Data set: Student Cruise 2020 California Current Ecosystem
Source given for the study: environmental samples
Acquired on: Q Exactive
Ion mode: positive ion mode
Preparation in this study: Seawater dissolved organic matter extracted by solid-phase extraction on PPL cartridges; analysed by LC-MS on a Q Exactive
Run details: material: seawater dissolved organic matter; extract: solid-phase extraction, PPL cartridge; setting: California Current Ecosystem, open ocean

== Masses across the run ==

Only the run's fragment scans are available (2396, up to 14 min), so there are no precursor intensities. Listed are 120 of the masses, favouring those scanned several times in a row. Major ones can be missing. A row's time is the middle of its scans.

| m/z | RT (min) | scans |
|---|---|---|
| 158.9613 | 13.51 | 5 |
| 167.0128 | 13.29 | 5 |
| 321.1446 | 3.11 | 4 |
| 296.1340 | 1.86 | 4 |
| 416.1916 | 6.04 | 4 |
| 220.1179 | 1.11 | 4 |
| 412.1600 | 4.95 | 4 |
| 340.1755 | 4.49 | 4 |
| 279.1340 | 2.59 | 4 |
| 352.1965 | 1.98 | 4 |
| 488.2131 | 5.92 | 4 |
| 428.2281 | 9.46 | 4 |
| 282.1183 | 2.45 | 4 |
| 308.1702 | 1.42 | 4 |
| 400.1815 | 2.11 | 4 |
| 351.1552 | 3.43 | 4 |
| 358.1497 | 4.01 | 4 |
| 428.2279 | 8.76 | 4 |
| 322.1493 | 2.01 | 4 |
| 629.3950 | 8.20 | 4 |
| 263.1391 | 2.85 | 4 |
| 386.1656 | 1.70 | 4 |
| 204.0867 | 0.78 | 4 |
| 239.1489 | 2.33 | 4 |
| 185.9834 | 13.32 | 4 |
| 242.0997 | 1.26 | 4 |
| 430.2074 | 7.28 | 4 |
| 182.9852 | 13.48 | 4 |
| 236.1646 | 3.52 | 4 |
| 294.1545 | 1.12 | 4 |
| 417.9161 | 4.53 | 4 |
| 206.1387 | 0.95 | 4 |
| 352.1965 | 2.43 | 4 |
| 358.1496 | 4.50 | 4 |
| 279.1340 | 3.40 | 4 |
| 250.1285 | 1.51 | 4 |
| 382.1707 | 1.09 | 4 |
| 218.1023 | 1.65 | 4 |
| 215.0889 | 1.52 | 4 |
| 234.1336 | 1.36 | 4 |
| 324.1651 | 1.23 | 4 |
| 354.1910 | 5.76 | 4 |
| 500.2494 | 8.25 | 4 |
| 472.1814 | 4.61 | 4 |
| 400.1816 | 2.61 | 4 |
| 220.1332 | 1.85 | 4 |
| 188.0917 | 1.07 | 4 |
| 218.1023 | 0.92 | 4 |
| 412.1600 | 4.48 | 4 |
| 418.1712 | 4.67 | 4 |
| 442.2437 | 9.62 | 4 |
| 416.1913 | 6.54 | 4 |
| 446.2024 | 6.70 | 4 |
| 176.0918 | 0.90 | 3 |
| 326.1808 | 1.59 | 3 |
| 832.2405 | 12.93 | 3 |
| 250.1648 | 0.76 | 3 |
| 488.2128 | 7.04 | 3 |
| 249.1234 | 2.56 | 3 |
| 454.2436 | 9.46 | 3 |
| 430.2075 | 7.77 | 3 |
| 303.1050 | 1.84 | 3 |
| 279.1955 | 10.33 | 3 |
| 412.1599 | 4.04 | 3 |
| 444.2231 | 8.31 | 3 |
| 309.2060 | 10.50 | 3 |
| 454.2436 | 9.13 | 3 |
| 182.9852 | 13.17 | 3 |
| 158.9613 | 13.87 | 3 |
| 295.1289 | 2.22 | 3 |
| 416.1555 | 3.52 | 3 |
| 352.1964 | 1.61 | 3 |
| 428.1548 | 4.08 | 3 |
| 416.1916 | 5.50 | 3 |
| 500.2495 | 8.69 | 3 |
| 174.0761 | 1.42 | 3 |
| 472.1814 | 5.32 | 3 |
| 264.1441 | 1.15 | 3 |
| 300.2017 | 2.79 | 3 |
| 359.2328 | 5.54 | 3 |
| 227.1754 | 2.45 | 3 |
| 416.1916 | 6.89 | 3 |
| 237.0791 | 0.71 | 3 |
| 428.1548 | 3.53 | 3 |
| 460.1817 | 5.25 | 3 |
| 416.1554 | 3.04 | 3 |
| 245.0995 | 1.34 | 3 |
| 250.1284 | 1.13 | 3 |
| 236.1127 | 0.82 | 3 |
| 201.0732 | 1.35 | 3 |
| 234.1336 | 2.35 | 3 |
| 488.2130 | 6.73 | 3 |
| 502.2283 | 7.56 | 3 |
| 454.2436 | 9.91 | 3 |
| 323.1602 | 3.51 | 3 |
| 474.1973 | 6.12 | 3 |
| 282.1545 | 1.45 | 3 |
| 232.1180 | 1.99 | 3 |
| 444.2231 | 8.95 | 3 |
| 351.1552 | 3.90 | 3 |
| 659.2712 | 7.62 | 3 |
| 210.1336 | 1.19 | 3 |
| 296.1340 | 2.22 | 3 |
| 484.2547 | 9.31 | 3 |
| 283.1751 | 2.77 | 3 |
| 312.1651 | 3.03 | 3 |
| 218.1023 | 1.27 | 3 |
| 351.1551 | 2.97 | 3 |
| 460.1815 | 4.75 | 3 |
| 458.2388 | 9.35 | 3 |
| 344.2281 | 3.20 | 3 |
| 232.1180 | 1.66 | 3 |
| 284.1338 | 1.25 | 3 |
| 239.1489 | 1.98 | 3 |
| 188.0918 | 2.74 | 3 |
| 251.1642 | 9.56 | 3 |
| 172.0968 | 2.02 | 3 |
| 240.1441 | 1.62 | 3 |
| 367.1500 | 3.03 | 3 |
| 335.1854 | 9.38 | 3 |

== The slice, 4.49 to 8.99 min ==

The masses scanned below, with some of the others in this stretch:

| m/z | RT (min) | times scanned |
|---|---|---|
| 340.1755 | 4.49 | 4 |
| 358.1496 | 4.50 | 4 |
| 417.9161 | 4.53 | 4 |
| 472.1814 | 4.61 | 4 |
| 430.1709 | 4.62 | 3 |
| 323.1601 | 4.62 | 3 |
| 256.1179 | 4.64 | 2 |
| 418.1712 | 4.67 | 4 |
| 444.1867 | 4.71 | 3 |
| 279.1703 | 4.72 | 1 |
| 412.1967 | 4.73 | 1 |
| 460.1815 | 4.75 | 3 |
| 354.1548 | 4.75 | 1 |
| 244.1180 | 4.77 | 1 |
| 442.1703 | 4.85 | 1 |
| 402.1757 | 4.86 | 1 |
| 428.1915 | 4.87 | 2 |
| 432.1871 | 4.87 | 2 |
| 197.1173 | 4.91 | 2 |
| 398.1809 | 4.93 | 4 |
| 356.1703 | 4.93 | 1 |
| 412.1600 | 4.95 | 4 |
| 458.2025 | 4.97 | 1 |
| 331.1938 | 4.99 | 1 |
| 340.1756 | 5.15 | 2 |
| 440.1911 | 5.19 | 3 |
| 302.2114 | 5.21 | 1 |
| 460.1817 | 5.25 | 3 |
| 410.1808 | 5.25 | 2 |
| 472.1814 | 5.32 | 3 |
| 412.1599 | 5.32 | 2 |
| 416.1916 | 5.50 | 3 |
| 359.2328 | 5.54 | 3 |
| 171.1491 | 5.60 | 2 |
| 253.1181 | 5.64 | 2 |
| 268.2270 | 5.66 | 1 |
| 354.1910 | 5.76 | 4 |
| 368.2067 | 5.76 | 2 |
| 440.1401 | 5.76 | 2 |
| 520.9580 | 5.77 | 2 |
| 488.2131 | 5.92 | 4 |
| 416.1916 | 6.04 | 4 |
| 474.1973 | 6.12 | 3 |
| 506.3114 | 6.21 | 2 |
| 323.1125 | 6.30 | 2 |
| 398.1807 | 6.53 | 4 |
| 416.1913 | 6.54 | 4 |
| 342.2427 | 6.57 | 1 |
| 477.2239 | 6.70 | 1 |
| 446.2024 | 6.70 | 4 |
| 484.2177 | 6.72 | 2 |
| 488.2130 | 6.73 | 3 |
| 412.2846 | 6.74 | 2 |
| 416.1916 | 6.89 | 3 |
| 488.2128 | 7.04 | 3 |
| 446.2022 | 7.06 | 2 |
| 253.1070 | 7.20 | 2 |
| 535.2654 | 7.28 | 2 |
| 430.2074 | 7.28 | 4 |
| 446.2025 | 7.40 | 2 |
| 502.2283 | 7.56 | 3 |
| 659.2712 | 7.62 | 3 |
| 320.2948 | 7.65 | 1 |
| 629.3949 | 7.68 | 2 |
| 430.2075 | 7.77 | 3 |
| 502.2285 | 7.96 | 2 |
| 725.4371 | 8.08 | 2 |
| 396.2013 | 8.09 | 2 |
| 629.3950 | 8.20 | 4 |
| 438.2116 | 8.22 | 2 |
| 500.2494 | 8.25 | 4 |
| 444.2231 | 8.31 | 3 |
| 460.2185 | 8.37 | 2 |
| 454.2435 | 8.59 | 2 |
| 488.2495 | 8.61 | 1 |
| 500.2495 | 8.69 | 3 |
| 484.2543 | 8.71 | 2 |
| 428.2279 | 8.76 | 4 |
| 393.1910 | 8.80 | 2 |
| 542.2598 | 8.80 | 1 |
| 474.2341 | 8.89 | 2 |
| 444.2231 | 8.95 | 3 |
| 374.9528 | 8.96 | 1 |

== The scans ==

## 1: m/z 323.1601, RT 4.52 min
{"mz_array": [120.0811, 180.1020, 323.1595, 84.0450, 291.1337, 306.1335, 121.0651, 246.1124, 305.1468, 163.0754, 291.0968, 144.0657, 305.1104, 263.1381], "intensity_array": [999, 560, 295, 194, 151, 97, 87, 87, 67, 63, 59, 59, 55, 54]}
Likely formula C16H22N2O5 ([M+H]+, ion C16H23N2O5+). Likely class: Carboxylic acids and derivatives.
Chance of each structure for C16H22N2O5 [M+H]+:
0.19 COC(=O)C(N)CCC(=O)NC(Cc1ccccc1)C(=O)OC (in silico)
0.81 something else
Peak formulas, by exact mass:
m/z 323.1595 precursor
m/z 246.1124 C14H16NO3+ loss of C2H7NO2
m/z 180.1020 C10H14NO2+
m/z 163.0754 C10H11O2+
m/z 144.0657 C6H10NO3+
m/z 121.0651 C8H9O+
m/z 120.0811 C8H10N+
m/z 84.0450 C4H6NO+

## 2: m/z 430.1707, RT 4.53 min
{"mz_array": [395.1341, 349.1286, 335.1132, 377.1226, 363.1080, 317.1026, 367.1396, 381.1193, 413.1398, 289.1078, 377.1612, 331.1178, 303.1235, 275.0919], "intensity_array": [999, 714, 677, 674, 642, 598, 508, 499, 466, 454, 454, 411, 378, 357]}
Likely formula C19H24O10 ([M+NH4]+, ion C19H28NO10+).
Peak formulas, by exact mass:
m/z 395.1341 C19H23O9+ loss of H2O + NH3
m/z 381.1193 C18H21O9+
m/z 367.1396 C18H23O8+ loss of CH5NO2
m/z 363.1080 C18H19O8+
m/z 349.1286 C18H21O7+
m/z 335.1132 C17H19O7+
m/z 331.1178 C18H19O6+
m/z 317.1026 C17H17O6+
m/z 303.1235 C17H19O5+
m/z 289.1078 C16H17O5+

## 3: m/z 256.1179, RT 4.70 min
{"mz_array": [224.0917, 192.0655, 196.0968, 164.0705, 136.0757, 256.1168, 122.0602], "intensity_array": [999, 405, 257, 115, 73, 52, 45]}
Likely formula C12H17NO5 ([M+H]+, ion C12H18NO5+).
Chance of each structure for C12H17NO5 [M+H]+:
0.08 COC(=O)CCC1(C)C=C(CC(=O)OC)NC1=O
0.06 COC(=O)C=C1CNC(=O)C1(C)CCC(=O)OC
0.04 COC(=O)CCC1C(=O)NC2(C)OC(=O)CC12C
0.82 something else
Peak formulas, by exact mass:
m/z 256.1168 precursor
m/z 224.0917 C11H14NO4+ loss of CH4O
m/z 196.0968 C10H14NO3+ loss of C2H4O2
m/z 192.0655 C10H10NO3+
m/z 164.0705 C9H10NO2+ loss of C3H8O3
m/z 136.0757 C8H10NO+
m/z 122.0602 C7H8NO+

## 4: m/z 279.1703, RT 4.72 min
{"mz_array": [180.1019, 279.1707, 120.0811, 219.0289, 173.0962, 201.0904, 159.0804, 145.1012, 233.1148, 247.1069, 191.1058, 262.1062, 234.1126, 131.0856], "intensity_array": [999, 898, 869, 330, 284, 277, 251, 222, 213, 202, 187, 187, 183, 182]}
Likely formula C15H22N2O3 ([M+H]+, ion C15H23N2O3+). Likely class: Carboxylic acids and derivatives.
Peak formulas, by exact mass:
m/z 279.1707 precursor
m/z 234.1126 C13H16NO3+ loss of C2H7N
m/z 180.1019 C10H14NO2+ loss of C5H9NO
m/z 173.0962 C12H13O+
m/z 159.0804 C11H11O+
m/z 145.1012 C11H13+
m/z 131.0856 C10H11+
m/z 120.0811 C8H10N+

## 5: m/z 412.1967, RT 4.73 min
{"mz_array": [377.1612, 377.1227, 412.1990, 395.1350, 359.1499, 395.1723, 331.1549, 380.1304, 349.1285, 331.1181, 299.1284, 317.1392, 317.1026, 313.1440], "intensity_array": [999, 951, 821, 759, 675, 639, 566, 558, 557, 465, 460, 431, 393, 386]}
Likely formula C20H26O8 ([M+NH4]+, ion C20H30NO8+).
Peak formulas, by exact mass:
m/z 412.1990 precursor
m/z 395.1723 C20H27O8+ loss of NH3
m/z 377.1612 C20H25O7+ loss of H2O + NH3
m/z 359.1499 C20H23O6+ loss of 2 H2O + NH3
m/z 349.1285 C18H21O7+
m/z 331.1549 C19H23O5+
m/z 331.1181 C18H19O6+
m/z 317.1392 C18H21O5+
m/z 317.1026 C17H17O6+
m/z 313.1440 C19H21O4+
m/z 299.1284 C18H19O4+

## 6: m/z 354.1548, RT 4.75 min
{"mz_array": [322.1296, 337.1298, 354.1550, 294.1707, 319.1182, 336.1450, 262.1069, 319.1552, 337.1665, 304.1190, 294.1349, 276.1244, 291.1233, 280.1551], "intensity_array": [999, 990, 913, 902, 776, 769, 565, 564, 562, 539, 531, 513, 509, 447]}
Ion formula C17H24NO7+; adduct and structure open.
Peak formulas, by exact mass:
m/z 354.1550 precursor
m/z 337.1298 C17H21O7+ loss of NH3
m/z 336.1450 C17H22NO6+ loss of H2O
m/z 322.1296 C16H20NO6+ loss of CH4O
m/z 319.1182 C17H19O6+ loss of H2O + NH3
m/z 304.1190 C16H18NO5+
m/z 294.1349 C15H20NO5+ loss of C2H4O2
m/z 291.1233 C16H19O5+ loss of CH5NO2
m/z 280.1551 C15H22NO4+ loss of C2H2O3
m/z 276.1244 C15H18NO4+ loss of C2H6O3

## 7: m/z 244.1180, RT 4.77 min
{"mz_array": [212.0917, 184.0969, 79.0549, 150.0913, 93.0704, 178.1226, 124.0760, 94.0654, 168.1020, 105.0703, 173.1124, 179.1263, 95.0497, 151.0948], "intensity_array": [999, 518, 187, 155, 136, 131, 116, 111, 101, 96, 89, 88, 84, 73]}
Likely formula C11H17NO5 ([M+H]+, ion C11H18NO5+).
Peak formulas, by exact mass:
m/z 212.0917 C10H14NO4+ loss of CH4O
m/z 184.0969 C9H14NO3+ loss of C2H4O2
m/z 168.1020 C9H14NO2+ loss of C2H4O3
m/z 150.0913 C9H12NO+ loss of C2H6O4
m/z 124.0760 C7H10NO+
m/z 105.0703 C8H9+
m/z 95.0497 C6H7O+
m/z 94.0654 C6H8N+
m/z 93.0704 C7H9+
m/z 79.0549 C6H7+

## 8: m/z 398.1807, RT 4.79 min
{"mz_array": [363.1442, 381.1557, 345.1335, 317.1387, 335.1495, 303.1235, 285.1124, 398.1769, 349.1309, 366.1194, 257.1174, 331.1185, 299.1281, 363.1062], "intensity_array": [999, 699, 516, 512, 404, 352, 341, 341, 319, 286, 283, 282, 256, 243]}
Ion formula C19H28NO8+; adduct and structure open.
Peak formulas, by exact mass:
m/z 381.1557 C19H25O8+ loss of NH3
m/z 363.1442 C19H23O7+ loss of H2O + NH3
m/z 345.1335 C19H21O6+ loss of 2 H2O + NH3
m/z 335.1495 C18H23O6+ loss of CH5NO2
m/z 331.1185 C18H19O6+
m/z 317.1387 C18H21O5+
m/z 303.1235 C17H19O5+
m/z 299.1281 C18H19O4+
m/z 285.1124 C17H17O4+
m/z 257.1174 C16H17O3+

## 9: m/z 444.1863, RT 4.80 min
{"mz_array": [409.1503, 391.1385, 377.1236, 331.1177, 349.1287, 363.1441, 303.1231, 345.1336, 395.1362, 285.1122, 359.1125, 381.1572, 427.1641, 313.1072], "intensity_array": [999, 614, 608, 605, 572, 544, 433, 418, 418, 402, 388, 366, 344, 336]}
Likely formula C20H26O10 ([M+NH4]+, ion C20H30NO10+).
Peak formulas, by exact mass:
m/z 409.1503 C20H25O9+ loss of H2O + NH3
m/z 377.1236 C19H21O8+
m/z 363.1441 C19H23O7+
m/z 349.1287 C18H21O7+
m/z 345.1336 C19H21O6+
m/z 331.1177 C18H19O6+
m/z 313.1072 C18H17O5+
m/z 303.1231 C17H19O5+
m/z 285.1122 C17H17O4+

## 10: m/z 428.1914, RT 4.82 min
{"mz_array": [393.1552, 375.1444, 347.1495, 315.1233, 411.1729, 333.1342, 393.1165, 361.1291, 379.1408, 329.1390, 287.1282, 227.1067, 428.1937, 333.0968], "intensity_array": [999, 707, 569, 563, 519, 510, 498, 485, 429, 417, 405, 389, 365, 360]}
Likely formula C20H26O9 ([M+NH4]+, ion C20H30NO9+).
Peak formulas, by exact mass:
m/z 428.1937 precursor
m/z 393.1552 C20H25O8+ loss of H2O + NH3
m/z 379.1408 C19H23O8+
m/z 375.1444 C20H23O7+ loss of 2 H2O + NH3
m/z 361.1291 C19H21O7+
m/z 347.1495 C19H23O6+
m/z 333.1342 C18H21O6+
m/z 329.1390 C19H21O5+
m/z 315.1233 C18H19O5+
m/z 287.1282 C17H19O4+
m/z 227.1067 C15H15O2+

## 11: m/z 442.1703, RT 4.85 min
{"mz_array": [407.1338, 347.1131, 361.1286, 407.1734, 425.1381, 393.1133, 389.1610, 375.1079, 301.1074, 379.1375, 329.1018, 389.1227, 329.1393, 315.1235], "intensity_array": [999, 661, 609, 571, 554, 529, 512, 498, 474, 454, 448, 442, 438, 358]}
Likely formula C20H24O10 ([M+NH4]+, ion C20H28NO10+).
Peak formulas, by exact mass:
m/z 407.1338 C20H23O9+ loss of H2O + NH3
m/z 375.1079 C19H19O8+
m/z 361.1286 C19H21O7+
m/z 347.1131 C18H19O7+
m/z 329.1393 C19H21O5+
m/z 315.1235 C18H19O5+
m/z 301.1074 C17H17O5+

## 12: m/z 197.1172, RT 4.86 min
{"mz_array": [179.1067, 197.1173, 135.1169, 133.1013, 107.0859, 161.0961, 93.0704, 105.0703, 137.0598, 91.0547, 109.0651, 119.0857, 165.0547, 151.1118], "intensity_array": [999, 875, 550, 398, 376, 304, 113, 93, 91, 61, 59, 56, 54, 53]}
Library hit: Loliolide; C11H16O3; [M+H]+; CC1(C)CC(O)CC2(C)OC(=O)C=C12. Stereochemistry is not determined. Class: Benzofurans.
Peak formulas, by exact mass:
m/z 197.1173 precursor
m/z 179.1067 C11H15O2+ loss of H2O
m/z 161.0961 C11H13O+ loss of 2 H2O
m/z 151.1118 C10H15O+ loss of CH2O2
m/z 137.0598 C8H9O2+ loss of C3H8O
m/z 135.1169 C10H15+ loss of CH2O3
m/z 133.1013 C10H13+ loss of CH2O2 + H2O
m/z 119.0857 C9H11+ loss of C2H6O3
m/z 109.0651 C7H9O+ loss of C4H8O2
m/z 107.0859 C8H11+ loss of C3H6O3
m/z 105.0703 C8H9+ loss of C3H8O3
m/z 93.0704 C7H9+
m/z 91.0547 C7H7+

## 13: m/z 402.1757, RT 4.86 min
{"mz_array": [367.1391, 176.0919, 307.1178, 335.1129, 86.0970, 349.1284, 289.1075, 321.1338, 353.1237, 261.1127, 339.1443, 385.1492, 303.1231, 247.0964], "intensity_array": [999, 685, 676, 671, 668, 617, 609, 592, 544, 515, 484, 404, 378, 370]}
Ion formula C18H28NO9+; adduct and structure open.
Peak formulas, by exact mass:
m/z 367.1391 C18H23O8+ loss of H2O + NH3
m/z 353.1237 C17H21O8+
m/z 349.1284 C18H21O7+ loss of 2 H2O + NH3
m/z 339.1443 C17H23O7+ loss of CH5NO2
m/z 335.1129 C17H19O7+
m/z 321.1338 C17H21O6+
m/z 307.1178 C16H19O6+
m/z 303.1231 C17H19O5+
m/z 289.1075 C16H17O5+
m/z 261.1127 C15H17O4+
m/z 176.0919 C7H14NO4+

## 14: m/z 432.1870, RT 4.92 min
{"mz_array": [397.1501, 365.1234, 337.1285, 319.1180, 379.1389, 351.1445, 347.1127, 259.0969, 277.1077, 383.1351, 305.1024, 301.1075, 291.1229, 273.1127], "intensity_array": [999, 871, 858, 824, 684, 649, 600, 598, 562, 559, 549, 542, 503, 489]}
Likely formula C19H26O10 ([M+NH4]+, ion C19H30NO10+).
Peak formulas, by exact mass:
m/z 397.1501 C19H25O9+ loss of H2O + NH3
m/z 383.1351 C18H23O9+
m/z 379.1389 C19H23O8+ loss of 2 H2O + NH3
m/z 365.1234 C18H21O8+
m/z 351.1445 C18H23O7+
m/z 347.1127 C18H19O7+
m/z 337.1285 C17H21O7+
m/z 319.1180 C17H19O6+
m/z 305.1024 C16H17O6+
m/z 301.1075 C17H17O5+
m/z 291.1229 C16H19O5+
m/z 273.1127 C16H17O4+

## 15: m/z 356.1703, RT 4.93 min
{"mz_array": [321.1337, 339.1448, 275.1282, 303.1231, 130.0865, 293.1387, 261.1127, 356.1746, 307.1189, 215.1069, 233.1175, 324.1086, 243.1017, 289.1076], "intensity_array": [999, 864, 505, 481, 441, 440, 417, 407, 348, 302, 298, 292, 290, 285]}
Ion formula C17H26NO7+; adduct and structure open.
Peak formulas, by exact mass:
m/z 356.1746 precursor
m/z 339.1448 C17H23O7+ loss of NH3
m/z 321.1337 C17H21O6+ loss of H2O + NH3
m/z 307.1189 C16H19O6+
m/z 303.1231 C17H19O5+ loss of 2 H2O + NH3
m/z 293.1387 C16H21O5+ loss of CH5NO2
m/z 289.1076 C16H17O5+
m/z 275.1282 C16H19O4+
m/z 261.1127 C15H17O4+
m/z 243.1017 C15H15O3+
m/z 233.1175 C14H17O3+
m/z 215.1069 C14H15O2+

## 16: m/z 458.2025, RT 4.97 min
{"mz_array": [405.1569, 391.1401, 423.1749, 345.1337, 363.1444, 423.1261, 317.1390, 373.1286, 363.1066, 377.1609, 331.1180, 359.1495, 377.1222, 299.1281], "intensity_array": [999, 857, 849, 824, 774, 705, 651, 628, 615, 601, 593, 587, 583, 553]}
Likely formula C21H28O10 ([M+NH4]+, ion C21H32NO10+).
Peak formulas, by exact mass:
m/z 405.1569 C21H25O8+ loss of 2 H2O + NH3
m/z 391.1401 C20H23O8+
m/z 377.1609 C20H25O7+
m/z 373.1286 C20H21O7+
m/z 363.1444 C19H23O7+
m/z 359.1495 C20H23O6+
m/z 345.1337 C19H21O6+
m/z 331.1180 C18H19O6+
m/z 317.1390 C18H21O5+
m/z 299.1281 C18H19O4+

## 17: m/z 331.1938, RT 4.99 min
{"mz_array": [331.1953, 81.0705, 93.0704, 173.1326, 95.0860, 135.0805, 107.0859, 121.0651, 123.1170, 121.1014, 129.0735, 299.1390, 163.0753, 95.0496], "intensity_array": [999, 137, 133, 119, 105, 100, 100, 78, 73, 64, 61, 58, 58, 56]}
Best formula C17H30O4S as [M+H]+; not identified further.
Peak formulas, by exact mass:
m/z 331.1953 precursor
m/z 173.1326 C13H17+
m/z 163.0753 C10H11O2+
m/z 135.0805 C9H11O+
m/z 129.0735 C7H13S+
m/z 123.1170 C9H15+
m/z 121.1014 C9H13+
m/z 121.0651 C8H9O+
m/z 107.0859 C8H11+
m/z 95.0860 C7H11+
m/z 95.0496 C6H7O+
m/z 93.0704 C7H9+
m/z 81.0705 C6H9+

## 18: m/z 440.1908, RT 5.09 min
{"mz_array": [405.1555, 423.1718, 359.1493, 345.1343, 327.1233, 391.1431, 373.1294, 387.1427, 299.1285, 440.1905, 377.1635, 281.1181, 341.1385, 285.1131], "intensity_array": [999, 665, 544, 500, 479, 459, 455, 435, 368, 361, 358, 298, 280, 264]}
Likely formula C21H26O9 ([M+NH4]+, ion C21H30NO9+).
Peak formulas, by exact mass:
m/z 440.1905 precursor
m/z 405.1555 C21H25O8+ loss of H2O + NH3
m/z 373.1294 C20H21O7+
m/z 359.1493 C20H23O6+
m/z 345.1343 C19H21O6+
m/z 341.1385 C20H21O5+
m/z 327.1233 C19H19O5+
m/z 299.1285 C18H19O4+
m/z 281.1181 C18H17O3+

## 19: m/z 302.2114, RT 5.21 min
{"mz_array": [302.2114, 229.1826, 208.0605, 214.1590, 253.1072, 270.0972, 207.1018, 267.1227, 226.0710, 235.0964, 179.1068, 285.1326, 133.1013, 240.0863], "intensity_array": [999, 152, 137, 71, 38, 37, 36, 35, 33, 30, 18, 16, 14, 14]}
Small ions: 133.1013 C10H13+.

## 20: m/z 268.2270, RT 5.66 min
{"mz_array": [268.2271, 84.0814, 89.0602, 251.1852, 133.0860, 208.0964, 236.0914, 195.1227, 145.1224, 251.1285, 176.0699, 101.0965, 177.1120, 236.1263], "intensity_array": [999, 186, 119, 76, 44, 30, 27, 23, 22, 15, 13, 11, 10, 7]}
Ion formula probably C16H30NO2+.
Peak formulas, by exact mass:
m/z 268.2271 precursor
m/z 145.1224 C8H17O2+
m/z 101.0965 C6H13O+
m/z 84.0814 C5H10N+

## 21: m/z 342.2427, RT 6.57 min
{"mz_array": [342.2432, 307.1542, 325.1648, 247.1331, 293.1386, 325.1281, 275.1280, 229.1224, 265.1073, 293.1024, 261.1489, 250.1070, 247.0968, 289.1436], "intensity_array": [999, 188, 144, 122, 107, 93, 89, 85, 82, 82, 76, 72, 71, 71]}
Ion formula probably C22H32NO2+.

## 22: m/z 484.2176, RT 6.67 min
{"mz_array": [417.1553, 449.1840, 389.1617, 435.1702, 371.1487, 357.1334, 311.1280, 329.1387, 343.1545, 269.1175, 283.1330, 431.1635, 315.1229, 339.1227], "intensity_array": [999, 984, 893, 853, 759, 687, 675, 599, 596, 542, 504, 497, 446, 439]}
Likely formula C23H30O10 ([M+NH4]+, ion C23H34NO10+).

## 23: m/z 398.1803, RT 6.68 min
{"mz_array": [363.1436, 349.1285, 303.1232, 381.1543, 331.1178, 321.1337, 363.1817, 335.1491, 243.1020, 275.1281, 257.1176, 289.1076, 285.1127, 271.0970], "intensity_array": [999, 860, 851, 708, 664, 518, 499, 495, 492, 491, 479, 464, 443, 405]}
Ion formula C19H28NO8+; adduct and structure open.
Peak formulas, by exact mass:
m/z 349.1285 C18H21O7+
m/z 335.1491 C18H23O6+ loss of CH5NO2
m/z 331.1178 C18H19O6+
m/z 321.1337 C17H21O6+ loss of C2H7NO2
m/z 303.1232 C17H19O5+
m/z 289.1076 C16H17O5+
m/z 285.1127 C17H17O4+
m/z 275.1281 C16H19O4+
m/z 271.0970 C16H15O4+
m/z 257.1176 C16H17O3+

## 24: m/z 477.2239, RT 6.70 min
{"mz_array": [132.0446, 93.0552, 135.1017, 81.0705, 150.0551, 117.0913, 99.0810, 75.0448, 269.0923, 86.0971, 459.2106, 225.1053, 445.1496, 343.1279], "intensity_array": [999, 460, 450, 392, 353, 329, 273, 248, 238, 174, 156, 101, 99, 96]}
Ion formula probably C24H33N2O8+. Likely class: Benzene and substituted derivatives. A better scan would help confirm this.
Peak formulas, by exact mass:
m/z 269.0923 C15H13N2O3+
m/z 150.0551 C8H8NO2+
m/z 135.1017 C6H15O3+
m/z 132.0446 C8H6NO+
m/z 117.0913 C6H13O2+
m/z 99.0810 C6H11O+
m/z 93.0552 C3H9O3+
m/z 86.0971 C5H12N+
m/z 81.0705 C6H9+
m/z 75.0448 C3H7O2+

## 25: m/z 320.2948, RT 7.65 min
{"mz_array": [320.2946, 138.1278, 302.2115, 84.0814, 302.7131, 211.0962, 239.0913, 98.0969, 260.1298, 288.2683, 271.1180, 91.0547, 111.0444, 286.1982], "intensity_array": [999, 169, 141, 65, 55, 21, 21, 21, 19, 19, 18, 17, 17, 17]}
Likely formula C21H37NO ([M+H]+, ion C21H38NO+).

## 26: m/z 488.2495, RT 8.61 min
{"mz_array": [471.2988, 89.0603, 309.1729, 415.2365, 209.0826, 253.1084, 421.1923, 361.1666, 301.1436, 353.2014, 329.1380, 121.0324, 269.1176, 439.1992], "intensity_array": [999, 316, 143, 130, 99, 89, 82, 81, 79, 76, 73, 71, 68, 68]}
Small ions: 89.0603 C4H9O2+. Possible markers: 89.0603 (polyethylene glycol unit).

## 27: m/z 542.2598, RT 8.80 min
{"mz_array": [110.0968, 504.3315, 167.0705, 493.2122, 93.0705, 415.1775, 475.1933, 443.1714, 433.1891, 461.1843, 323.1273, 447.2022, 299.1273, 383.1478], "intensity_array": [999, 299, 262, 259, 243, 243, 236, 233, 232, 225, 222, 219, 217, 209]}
Ion formula probably C26H40NO11+.
Peak formulas, by exact mass:
m/z 447.2022 C24H31O8+
m/z 443.1714 C24H27O8+
m/z 415.1775 C23H27O7+
m/z 167.0705 C9H11O3+
m/z 93.0705 C7H9+

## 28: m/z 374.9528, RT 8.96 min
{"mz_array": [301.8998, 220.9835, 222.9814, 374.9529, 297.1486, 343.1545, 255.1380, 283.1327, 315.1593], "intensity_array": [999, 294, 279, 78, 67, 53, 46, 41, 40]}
Ion formula probably C13H15Br2N2O+. What was isolated is the M+2 isotope of that ion.

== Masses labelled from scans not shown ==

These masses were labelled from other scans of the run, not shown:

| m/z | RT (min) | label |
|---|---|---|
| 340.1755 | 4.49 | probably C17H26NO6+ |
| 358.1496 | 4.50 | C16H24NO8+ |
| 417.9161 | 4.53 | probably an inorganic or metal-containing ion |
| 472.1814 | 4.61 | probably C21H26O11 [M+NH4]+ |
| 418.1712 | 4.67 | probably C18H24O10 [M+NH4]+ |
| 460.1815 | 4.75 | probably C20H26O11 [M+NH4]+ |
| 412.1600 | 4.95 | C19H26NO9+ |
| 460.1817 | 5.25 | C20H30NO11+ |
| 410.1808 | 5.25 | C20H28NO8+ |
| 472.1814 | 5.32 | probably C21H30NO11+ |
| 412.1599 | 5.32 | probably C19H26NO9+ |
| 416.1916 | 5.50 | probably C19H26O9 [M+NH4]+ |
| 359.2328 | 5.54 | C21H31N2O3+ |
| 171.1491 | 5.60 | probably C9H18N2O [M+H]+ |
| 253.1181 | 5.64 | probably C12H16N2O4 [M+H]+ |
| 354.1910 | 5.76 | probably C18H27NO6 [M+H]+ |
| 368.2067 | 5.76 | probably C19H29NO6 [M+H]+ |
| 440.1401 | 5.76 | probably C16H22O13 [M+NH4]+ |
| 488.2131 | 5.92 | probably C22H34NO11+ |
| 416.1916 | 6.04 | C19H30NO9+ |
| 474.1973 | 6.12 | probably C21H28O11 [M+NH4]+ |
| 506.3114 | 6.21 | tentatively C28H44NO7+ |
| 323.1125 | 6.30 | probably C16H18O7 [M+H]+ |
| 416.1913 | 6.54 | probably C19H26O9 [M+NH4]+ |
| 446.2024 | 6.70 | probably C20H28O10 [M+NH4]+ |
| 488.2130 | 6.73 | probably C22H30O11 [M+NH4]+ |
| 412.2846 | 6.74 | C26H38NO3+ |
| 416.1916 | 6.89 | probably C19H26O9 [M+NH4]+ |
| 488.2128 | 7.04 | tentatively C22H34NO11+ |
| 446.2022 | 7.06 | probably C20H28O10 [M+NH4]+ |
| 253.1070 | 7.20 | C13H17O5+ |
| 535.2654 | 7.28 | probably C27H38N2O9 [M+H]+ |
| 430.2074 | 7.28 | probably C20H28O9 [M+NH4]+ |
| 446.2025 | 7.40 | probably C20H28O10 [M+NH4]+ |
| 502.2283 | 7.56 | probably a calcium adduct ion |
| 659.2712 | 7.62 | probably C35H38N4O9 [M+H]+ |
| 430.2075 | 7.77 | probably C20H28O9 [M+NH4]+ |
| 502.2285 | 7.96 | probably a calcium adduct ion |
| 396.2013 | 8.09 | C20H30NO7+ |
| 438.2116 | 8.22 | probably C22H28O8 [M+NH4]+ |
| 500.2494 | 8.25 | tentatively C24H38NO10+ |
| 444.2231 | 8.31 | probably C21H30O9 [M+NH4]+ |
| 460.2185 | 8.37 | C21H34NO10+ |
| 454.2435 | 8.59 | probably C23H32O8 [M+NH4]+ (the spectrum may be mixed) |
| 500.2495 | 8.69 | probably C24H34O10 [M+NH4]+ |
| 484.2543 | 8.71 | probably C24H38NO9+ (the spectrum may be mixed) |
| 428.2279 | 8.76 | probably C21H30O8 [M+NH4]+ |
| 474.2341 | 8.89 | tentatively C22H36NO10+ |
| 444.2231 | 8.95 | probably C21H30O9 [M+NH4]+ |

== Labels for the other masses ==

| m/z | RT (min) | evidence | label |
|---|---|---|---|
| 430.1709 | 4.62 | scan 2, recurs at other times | probably C19H24O10 [M+NH4]+ (perhaps background, or a peak's tail) |
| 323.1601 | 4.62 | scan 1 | probably C16H22N2O5 [M+H]+ |
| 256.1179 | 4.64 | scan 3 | probably C12H17NO5 [M+H]+ |
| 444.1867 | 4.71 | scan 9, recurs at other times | probably C20H26O10 [M+NH4]+ (perhaps background, or a peak's tail) |
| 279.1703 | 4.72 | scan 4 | probably C15H22N2O3 [M+H]+ |
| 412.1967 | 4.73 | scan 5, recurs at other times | probably C20H26O8 [M+NH4]+ (perhaps background, or a peak's tail) |
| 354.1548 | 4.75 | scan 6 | C17H24NO7+ |
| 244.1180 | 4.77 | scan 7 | probably C11H17NO5 [M+H]+ |
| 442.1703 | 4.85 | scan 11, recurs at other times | probably C20H24O10 [M+NH4]+ (perhaps background, or a peak's tail) |
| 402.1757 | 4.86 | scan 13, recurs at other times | C18H28NO9+ (perhaps background, or a peak's tail) |
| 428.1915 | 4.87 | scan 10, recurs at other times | probably C20H26O9 [M+NH4]+ (perhaps background, or a peak's tail) |
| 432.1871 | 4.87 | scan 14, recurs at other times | probably C19H26O10 [M+NH4]+ (perhaps background, or a peak's tail) |
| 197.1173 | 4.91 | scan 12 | putatively Loliolide, C11H16O3 [M+H]+ |
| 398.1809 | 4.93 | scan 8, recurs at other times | C19H28NO8+ (perhaps background, or a peak's tail) |
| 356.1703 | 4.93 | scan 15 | C17H26NO7+ |
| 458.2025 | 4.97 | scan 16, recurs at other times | probably C21H28O10 [M+NH4]+ (perhaps background, or a peak's tail) |
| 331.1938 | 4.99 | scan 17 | probably C17H30O4S [M+H]+ |
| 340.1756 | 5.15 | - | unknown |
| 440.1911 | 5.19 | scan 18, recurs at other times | probably C21H26O9 [M+NH4]+ (perhaps background, or a peak's tail) |
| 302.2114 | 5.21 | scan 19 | unknown |
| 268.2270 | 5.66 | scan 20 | tentatively C16H30NO2+ |
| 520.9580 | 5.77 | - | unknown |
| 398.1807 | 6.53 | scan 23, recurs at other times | C19H28NO8+ (perhaps background, or a peak's tail) |
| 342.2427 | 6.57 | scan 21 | tentatively C22H32NO2+ |
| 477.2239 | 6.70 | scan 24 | tentatively C24H33N2O8+ |
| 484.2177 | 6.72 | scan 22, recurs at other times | probably C23H30O10 [M+NH4]+ (perhaps background, or a peak's tail) |
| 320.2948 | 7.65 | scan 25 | probably C21H37NO [M+H]+ |
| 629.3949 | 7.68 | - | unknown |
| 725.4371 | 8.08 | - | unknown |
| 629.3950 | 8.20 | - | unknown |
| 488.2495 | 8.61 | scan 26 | unknown |
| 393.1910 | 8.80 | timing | probably [M+H-H2O]+ of the molecule that gives 428.2279 (C21H30O8) |
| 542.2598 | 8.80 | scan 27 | tentatively C26H40NO11+ |
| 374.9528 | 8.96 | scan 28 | perhaps an isotope peak of C13H15Br2N2O+ |

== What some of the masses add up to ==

- At 8.76 min, 2 masses probably come from one molecule, C21H30O8: 428.2279 [M+NH4]+ and 393.1910 [M+H-H2O]+.